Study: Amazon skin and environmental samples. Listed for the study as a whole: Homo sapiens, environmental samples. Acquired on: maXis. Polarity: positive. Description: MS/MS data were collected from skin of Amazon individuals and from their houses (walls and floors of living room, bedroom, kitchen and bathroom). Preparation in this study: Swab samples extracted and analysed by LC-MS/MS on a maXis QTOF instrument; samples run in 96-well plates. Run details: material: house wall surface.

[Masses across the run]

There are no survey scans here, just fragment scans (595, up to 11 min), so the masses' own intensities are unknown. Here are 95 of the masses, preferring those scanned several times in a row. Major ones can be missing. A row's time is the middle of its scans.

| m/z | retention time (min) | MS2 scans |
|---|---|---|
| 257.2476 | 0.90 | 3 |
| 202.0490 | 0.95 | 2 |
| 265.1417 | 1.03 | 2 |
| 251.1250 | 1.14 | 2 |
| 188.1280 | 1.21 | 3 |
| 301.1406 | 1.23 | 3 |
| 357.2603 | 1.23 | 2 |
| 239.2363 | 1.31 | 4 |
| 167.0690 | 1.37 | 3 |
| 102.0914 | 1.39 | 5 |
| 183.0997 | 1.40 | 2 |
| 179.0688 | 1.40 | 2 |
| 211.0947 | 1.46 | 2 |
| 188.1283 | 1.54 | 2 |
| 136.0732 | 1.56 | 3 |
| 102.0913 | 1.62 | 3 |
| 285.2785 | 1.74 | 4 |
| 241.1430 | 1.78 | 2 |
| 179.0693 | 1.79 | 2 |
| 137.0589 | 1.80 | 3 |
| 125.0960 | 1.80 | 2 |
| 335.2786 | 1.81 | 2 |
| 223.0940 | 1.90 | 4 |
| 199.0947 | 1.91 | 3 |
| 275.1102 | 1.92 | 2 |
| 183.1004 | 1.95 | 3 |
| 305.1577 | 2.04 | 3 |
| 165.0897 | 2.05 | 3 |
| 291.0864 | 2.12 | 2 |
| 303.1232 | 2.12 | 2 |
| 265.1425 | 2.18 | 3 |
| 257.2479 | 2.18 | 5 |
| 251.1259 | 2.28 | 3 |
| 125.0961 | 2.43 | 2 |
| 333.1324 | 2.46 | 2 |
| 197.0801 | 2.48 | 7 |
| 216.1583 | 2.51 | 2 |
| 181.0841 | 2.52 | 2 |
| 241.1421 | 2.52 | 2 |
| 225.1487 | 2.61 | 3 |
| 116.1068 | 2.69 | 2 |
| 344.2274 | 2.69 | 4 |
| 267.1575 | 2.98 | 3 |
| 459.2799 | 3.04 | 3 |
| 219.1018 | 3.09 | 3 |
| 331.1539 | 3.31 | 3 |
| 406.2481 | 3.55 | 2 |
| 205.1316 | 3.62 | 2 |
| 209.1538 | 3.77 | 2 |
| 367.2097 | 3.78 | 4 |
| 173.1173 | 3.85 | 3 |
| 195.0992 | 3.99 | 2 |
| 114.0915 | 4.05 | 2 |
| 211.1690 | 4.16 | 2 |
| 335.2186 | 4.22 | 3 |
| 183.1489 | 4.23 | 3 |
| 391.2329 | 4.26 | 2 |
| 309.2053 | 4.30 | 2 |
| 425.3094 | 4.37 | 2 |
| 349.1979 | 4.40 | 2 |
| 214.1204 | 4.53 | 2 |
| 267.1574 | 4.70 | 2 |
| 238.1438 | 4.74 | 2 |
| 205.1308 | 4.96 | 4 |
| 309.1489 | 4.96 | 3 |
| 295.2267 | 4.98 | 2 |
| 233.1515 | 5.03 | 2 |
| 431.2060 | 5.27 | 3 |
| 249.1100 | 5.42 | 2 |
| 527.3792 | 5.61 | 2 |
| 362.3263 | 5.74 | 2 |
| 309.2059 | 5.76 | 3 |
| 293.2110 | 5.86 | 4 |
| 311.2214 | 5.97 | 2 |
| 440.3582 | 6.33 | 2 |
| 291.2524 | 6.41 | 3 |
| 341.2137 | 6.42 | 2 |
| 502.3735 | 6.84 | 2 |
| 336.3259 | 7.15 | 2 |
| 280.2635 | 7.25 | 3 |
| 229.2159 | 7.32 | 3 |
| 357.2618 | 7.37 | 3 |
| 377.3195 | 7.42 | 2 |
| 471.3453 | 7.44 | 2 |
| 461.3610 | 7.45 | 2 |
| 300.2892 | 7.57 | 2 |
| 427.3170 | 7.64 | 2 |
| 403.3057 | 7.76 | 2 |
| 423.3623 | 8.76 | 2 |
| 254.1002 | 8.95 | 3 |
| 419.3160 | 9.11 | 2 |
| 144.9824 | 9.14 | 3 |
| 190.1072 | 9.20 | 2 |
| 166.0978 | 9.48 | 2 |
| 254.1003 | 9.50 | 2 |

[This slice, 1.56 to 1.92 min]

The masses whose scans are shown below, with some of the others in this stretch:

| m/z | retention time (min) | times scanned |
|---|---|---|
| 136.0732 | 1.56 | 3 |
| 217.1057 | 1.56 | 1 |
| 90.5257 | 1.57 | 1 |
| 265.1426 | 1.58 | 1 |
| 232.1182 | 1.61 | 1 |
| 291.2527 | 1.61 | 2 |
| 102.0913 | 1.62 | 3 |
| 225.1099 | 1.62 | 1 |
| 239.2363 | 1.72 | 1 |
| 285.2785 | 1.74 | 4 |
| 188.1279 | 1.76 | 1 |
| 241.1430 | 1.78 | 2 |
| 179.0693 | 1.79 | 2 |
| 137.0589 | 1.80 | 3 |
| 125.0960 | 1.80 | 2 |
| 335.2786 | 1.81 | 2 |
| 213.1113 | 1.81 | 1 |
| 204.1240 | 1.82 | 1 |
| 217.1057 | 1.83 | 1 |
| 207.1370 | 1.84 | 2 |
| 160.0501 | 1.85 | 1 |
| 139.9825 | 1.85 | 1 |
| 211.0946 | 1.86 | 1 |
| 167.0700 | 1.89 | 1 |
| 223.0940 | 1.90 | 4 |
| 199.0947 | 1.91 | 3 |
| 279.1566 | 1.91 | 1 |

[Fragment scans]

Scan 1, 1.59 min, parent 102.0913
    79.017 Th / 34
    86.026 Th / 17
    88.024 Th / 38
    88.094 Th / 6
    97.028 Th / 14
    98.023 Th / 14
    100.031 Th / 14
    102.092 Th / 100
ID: Tentative composition C5H12NO+. A better scan would help confirm this. Some main peaks are unassigned, so the spectrum may be mixed.

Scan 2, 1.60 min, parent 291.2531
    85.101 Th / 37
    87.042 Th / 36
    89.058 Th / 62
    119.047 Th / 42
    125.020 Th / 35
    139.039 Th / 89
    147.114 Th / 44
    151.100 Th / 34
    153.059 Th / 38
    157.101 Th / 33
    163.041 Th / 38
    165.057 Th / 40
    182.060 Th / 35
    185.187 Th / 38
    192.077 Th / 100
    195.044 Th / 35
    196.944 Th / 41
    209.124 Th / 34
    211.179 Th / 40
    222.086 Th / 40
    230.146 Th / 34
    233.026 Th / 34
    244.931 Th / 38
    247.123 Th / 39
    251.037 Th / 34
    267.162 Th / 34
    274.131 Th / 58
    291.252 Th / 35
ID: Tentative composition C16H35O4+. The call may need more than this one scan. Some main peaks are unassigned, so the spectrum may be mixed.

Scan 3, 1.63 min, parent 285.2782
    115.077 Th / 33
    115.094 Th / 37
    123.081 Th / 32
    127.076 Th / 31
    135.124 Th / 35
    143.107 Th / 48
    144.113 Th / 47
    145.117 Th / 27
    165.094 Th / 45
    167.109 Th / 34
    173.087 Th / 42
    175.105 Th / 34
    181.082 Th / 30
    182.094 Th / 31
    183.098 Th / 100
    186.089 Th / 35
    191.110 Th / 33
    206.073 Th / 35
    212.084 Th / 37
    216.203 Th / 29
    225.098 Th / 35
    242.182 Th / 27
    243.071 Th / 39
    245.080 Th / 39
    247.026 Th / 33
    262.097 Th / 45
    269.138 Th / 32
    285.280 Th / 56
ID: Tentative composition C18H37O2+. A better scan would help confirm this. Some main peaks are unassigned, so the spectrum may be mixed.

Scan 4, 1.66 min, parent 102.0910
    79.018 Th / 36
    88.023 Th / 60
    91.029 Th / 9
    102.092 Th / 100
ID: Tentative composition C5H12NO+. A better scan would help confirm this.

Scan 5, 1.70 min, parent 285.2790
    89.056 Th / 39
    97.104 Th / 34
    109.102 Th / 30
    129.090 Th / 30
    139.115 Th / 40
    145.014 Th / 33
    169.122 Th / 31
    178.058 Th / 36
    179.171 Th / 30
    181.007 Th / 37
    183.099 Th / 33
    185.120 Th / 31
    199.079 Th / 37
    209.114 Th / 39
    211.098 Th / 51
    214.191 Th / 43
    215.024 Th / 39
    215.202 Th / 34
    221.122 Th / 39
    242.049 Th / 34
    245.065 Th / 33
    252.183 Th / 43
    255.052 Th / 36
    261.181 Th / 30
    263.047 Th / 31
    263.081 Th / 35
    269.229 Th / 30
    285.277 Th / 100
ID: Tentative composition C18H37O2+. Some main peaks are unassigned, so the spectrum may be mixed.

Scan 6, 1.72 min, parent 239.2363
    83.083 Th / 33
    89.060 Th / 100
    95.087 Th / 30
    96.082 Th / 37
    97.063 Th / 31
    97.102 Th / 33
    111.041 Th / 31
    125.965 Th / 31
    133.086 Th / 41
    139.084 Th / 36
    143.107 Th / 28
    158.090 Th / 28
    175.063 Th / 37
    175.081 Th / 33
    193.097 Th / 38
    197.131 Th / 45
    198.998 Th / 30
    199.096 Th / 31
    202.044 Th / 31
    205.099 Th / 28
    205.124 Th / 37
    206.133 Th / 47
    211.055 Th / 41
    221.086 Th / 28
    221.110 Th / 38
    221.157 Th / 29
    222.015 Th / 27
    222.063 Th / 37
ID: Tentative composition C16H31O+. A better scan would help confirm this. Some main peaks are unassigned, so the spectrum may be mixed.

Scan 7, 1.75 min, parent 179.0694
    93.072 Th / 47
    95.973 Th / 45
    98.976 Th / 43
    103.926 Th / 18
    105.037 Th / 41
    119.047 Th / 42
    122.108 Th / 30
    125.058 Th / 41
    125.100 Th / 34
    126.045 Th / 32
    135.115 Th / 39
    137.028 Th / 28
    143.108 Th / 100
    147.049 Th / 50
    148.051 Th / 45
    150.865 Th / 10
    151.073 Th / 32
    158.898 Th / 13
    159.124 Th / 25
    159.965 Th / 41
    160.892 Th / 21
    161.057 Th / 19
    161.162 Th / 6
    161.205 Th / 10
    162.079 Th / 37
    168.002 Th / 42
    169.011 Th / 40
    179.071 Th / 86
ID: Tentative composition C10H11O3+. A better scan would help confirm this. Some main peaks are unassigned, so the spectrum may be mixed.

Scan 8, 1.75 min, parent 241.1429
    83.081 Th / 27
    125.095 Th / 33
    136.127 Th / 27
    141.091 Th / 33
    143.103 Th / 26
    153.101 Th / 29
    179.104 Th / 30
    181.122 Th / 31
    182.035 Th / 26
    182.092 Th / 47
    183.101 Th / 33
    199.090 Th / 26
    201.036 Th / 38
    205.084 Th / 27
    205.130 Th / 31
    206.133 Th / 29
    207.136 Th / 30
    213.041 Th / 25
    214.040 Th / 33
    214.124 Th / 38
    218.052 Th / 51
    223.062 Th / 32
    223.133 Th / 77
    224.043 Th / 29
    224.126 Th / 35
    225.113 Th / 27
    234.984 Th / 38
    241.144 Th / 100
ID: Tentative composition C13H21O4+. A better scan would help confirm this. Some main peaks are unassigned, so the spectrum may be mixed.

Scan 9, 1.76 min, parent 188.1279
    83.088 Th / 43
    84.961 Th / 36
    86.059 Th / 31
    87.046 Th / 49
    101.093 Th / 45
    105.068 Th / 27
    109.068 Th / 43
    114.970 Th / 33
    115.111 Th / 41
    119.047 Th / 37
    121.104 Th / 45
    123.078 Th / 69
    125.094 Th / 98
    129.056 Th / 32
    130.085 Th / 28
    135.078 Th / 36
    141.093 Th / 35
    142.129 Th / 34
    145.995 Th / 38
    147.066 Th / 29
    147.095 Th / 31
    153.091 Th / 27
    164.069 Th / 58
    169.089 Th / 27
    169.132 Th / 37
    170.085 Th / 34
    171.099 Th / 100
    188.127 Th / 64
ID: Composition C9H18NO3+; not identified further. Some main peaks are unassigned, so the spectrum may be mixed.

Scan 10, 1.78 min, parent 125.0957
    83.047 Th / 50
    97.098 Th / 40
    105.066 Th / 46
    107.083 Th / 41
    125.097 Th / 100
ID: Composition C8H13O+; not identified further. A better scan would help confirm this.

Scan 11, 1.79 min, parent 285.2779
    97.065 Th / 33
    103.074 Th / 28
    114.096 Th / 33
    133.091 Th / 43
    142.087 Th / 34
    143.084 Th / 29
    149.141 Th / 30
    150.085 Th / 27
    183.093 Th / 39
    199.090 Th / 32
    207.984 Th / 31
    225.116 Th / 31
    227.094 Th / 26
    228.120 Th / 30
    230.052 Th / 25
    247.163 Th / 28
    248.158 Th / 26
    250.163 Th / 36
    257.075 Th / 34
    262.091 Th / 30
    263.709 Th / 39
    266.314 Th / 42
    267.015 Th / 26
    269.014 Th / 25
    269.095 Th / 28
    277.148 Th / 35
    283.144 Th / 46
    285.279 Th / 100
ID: Tentative composition C18H37O2+. A better scan would help confirm this. Some main peaks are unassigned, so the spectrum may be mixed.

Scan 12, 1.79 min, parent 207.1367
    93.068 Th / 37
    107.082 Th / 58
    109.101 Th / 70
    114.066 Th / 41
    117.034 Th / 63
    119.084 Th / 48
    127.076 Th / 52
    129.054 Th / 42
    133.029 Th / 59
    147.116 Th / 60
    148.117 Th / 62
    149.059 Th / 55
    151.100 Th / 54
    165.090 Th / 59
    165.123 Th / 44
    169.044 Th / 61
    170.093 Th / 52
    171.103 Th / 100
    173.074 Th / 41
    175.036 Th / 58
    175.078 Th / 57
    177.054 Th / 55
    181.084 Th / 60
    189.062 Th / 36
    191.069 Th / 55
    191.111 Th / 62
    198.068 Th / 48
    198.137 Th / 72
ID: Tentative composition C13H19O2+. A better scan would help confirm this. Some main peaks are unassigned, so the spectrum may be mixed.

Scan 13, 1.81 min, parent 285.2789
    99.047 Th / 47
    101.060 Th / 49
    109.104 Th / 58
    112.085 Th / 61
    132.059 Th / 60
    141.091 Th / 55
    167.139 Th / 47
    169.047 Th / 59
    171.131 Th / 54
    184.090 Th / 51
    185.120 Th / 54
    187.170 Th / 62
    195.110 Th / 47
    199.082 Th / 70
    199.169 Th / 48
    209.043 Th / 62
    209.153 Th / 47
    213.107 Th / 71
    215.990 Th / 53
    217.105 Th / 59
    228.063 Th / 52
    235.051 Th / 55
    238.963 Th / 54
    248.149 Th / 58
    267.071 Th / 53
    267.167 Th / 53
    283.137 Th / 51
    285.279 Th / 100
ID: Tentative composition C18H37O2+. A better scan would help confirm this. Some main peaks are unassigned, so the spectrum may be mixed.

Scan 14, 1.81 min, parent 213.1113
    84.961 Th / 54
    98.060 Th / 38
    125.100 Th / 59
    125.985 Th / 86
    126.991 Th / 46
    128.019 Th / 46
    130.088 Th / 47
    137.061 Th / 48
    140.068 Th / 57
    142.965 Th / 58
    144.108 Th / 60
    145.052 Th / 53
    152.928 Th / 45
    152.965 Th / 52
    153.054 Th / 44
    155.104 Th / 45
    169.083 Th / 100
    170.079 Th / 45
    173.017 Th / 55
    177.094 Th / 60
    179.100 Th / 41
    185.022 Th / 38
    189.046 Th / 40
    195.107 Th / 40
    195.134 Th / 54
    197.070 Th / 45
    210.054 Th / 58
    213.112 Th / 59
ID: Tentative composition C11H17O4+. A better scan would help confirm this. Some main peaks are unassigned, so the spectrum may be mixed.

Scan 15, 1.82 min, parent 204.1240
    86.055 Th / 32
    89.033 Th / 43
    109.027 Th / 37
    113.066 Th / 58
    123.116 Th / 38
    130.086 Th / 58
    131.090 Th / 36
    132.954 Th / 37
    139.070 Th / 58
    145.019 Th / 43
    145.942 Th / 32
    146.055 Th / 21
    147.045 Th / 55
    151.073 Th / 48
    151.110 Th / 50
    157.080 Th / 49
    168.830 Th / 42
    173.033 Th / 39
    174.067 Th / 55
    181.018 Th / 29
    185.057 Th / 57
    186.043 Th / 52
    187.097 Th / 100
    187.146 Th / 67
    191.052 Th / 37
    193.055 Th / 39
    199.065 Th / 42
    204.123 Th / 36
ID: Tentative composition C9H18NO4+. A better scan would help confirm this. Some main peaks are unassigned, so the spectrum may be mixed.

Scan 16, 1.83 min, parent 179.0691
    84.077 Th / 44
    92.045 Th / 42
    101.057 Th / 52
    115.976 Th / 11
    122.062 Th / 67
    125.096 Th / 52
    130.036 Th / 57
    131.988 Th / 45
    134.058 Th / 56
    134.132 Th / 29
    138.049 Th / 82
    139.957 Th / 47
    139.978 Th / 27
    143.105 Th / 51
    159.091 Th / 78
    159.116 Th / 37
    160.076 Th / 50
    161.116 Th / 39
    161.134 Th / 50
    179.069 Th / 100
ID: Not annotated.

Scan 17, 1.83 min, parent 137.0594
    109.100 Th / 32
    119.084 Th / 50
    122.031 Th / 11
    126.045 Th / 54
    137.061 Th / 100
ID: Tentative composition C8H9O2+. A better scan would help confirm this.

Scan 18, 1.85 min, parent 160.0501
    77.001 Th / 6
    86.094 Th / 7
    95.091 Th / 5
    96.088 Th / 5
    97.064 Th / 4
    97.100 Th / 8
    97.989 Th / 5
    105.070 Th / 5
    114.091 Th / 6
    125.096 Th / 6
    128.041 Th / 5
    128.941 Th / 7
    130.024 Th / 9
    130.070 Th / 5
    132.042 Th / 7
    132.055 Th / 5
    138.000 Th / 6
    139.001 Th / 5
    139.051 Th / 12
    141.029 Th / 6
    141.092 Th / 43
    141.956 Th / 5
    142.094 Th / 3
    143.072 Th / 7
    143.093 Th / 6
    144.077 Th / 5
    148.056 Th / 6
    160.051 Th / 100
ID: Mass differences fit CO to 132.055. Small ions: 132.055 C7H6N3+, 105.070 C8H9+.

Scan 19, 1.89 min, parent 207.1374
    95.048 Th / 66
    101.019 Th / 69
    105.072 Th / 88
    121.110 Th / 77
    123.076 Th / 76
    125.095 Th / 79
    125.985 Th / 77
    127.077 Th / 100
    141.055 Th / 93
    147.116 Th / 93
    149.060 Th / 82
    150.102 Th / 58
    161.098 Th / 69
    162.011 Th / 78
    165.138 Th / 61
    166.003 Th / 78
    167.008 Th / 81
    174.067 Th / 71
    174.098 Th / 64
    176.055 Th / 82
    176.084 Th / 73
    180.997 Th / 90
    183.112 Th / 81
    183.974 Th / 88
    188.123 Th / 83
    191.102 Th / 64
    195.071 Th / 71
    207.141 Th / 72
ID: Tentative composition C13H19O2+. A better scan would help confirm this. Some main peaks are unassigned, so the spectrum may be mixed.

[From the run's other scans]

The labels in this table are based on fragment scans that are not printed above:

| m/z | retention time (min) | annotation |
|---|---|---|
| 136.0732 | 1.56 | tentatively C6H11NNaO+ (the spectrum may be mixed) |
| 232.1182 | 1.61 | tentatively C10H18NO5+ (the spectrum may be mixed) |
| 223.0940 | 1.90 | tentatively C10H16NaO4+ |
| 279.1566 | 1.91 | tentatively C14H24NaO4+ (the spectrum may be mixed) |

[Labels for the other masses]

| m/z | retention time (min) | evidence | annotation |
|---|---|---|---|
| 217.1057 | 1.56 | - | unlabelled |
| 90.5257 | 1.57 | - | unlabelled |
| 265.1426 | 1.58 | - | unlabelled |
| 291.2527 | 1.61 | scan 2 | tentatively C16H35O4+ (the spectrum may be mixed) |
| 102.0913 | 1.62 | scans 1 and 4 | tentatively C5H12NO+ (the spectrum may be mixed) |
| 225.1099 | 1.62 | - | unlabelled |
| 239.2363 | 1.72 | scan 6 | tentatively C16H31O+ (the spectrum may be mixed) |
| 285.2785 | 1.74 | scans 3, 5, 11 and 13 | tentatively C18H37O2+ (the spectrum may be mixed) |
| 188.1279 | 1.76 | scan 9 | probably C9H18NO3+ (the spectrum may be mixed) |
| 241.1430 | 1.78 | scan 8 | tentatively C13H21O4+ (the spectrum may be mixed) |
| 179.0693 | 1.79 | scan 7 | tentatively C10H11O3+ (the spectrum may be mixed) |
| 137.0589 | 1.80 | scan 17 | tentatively C8H9O2+ |
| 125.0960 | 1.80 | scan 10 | probably C8H13O+ |
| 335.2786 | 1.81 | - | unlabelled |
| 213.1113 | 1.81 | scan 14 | tentatively C11H17O4+ (the spectrum may be mixed) |
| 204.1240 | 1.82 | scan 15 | tentatively C9H18NO4+ (the spectrum may be mixed) |
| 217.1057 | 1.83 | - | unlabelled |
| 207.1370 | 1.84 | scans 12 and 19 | tentatively C13H19O2+ (the spectrum may be mixed) |
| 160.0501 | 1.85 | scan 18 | unlabelled |
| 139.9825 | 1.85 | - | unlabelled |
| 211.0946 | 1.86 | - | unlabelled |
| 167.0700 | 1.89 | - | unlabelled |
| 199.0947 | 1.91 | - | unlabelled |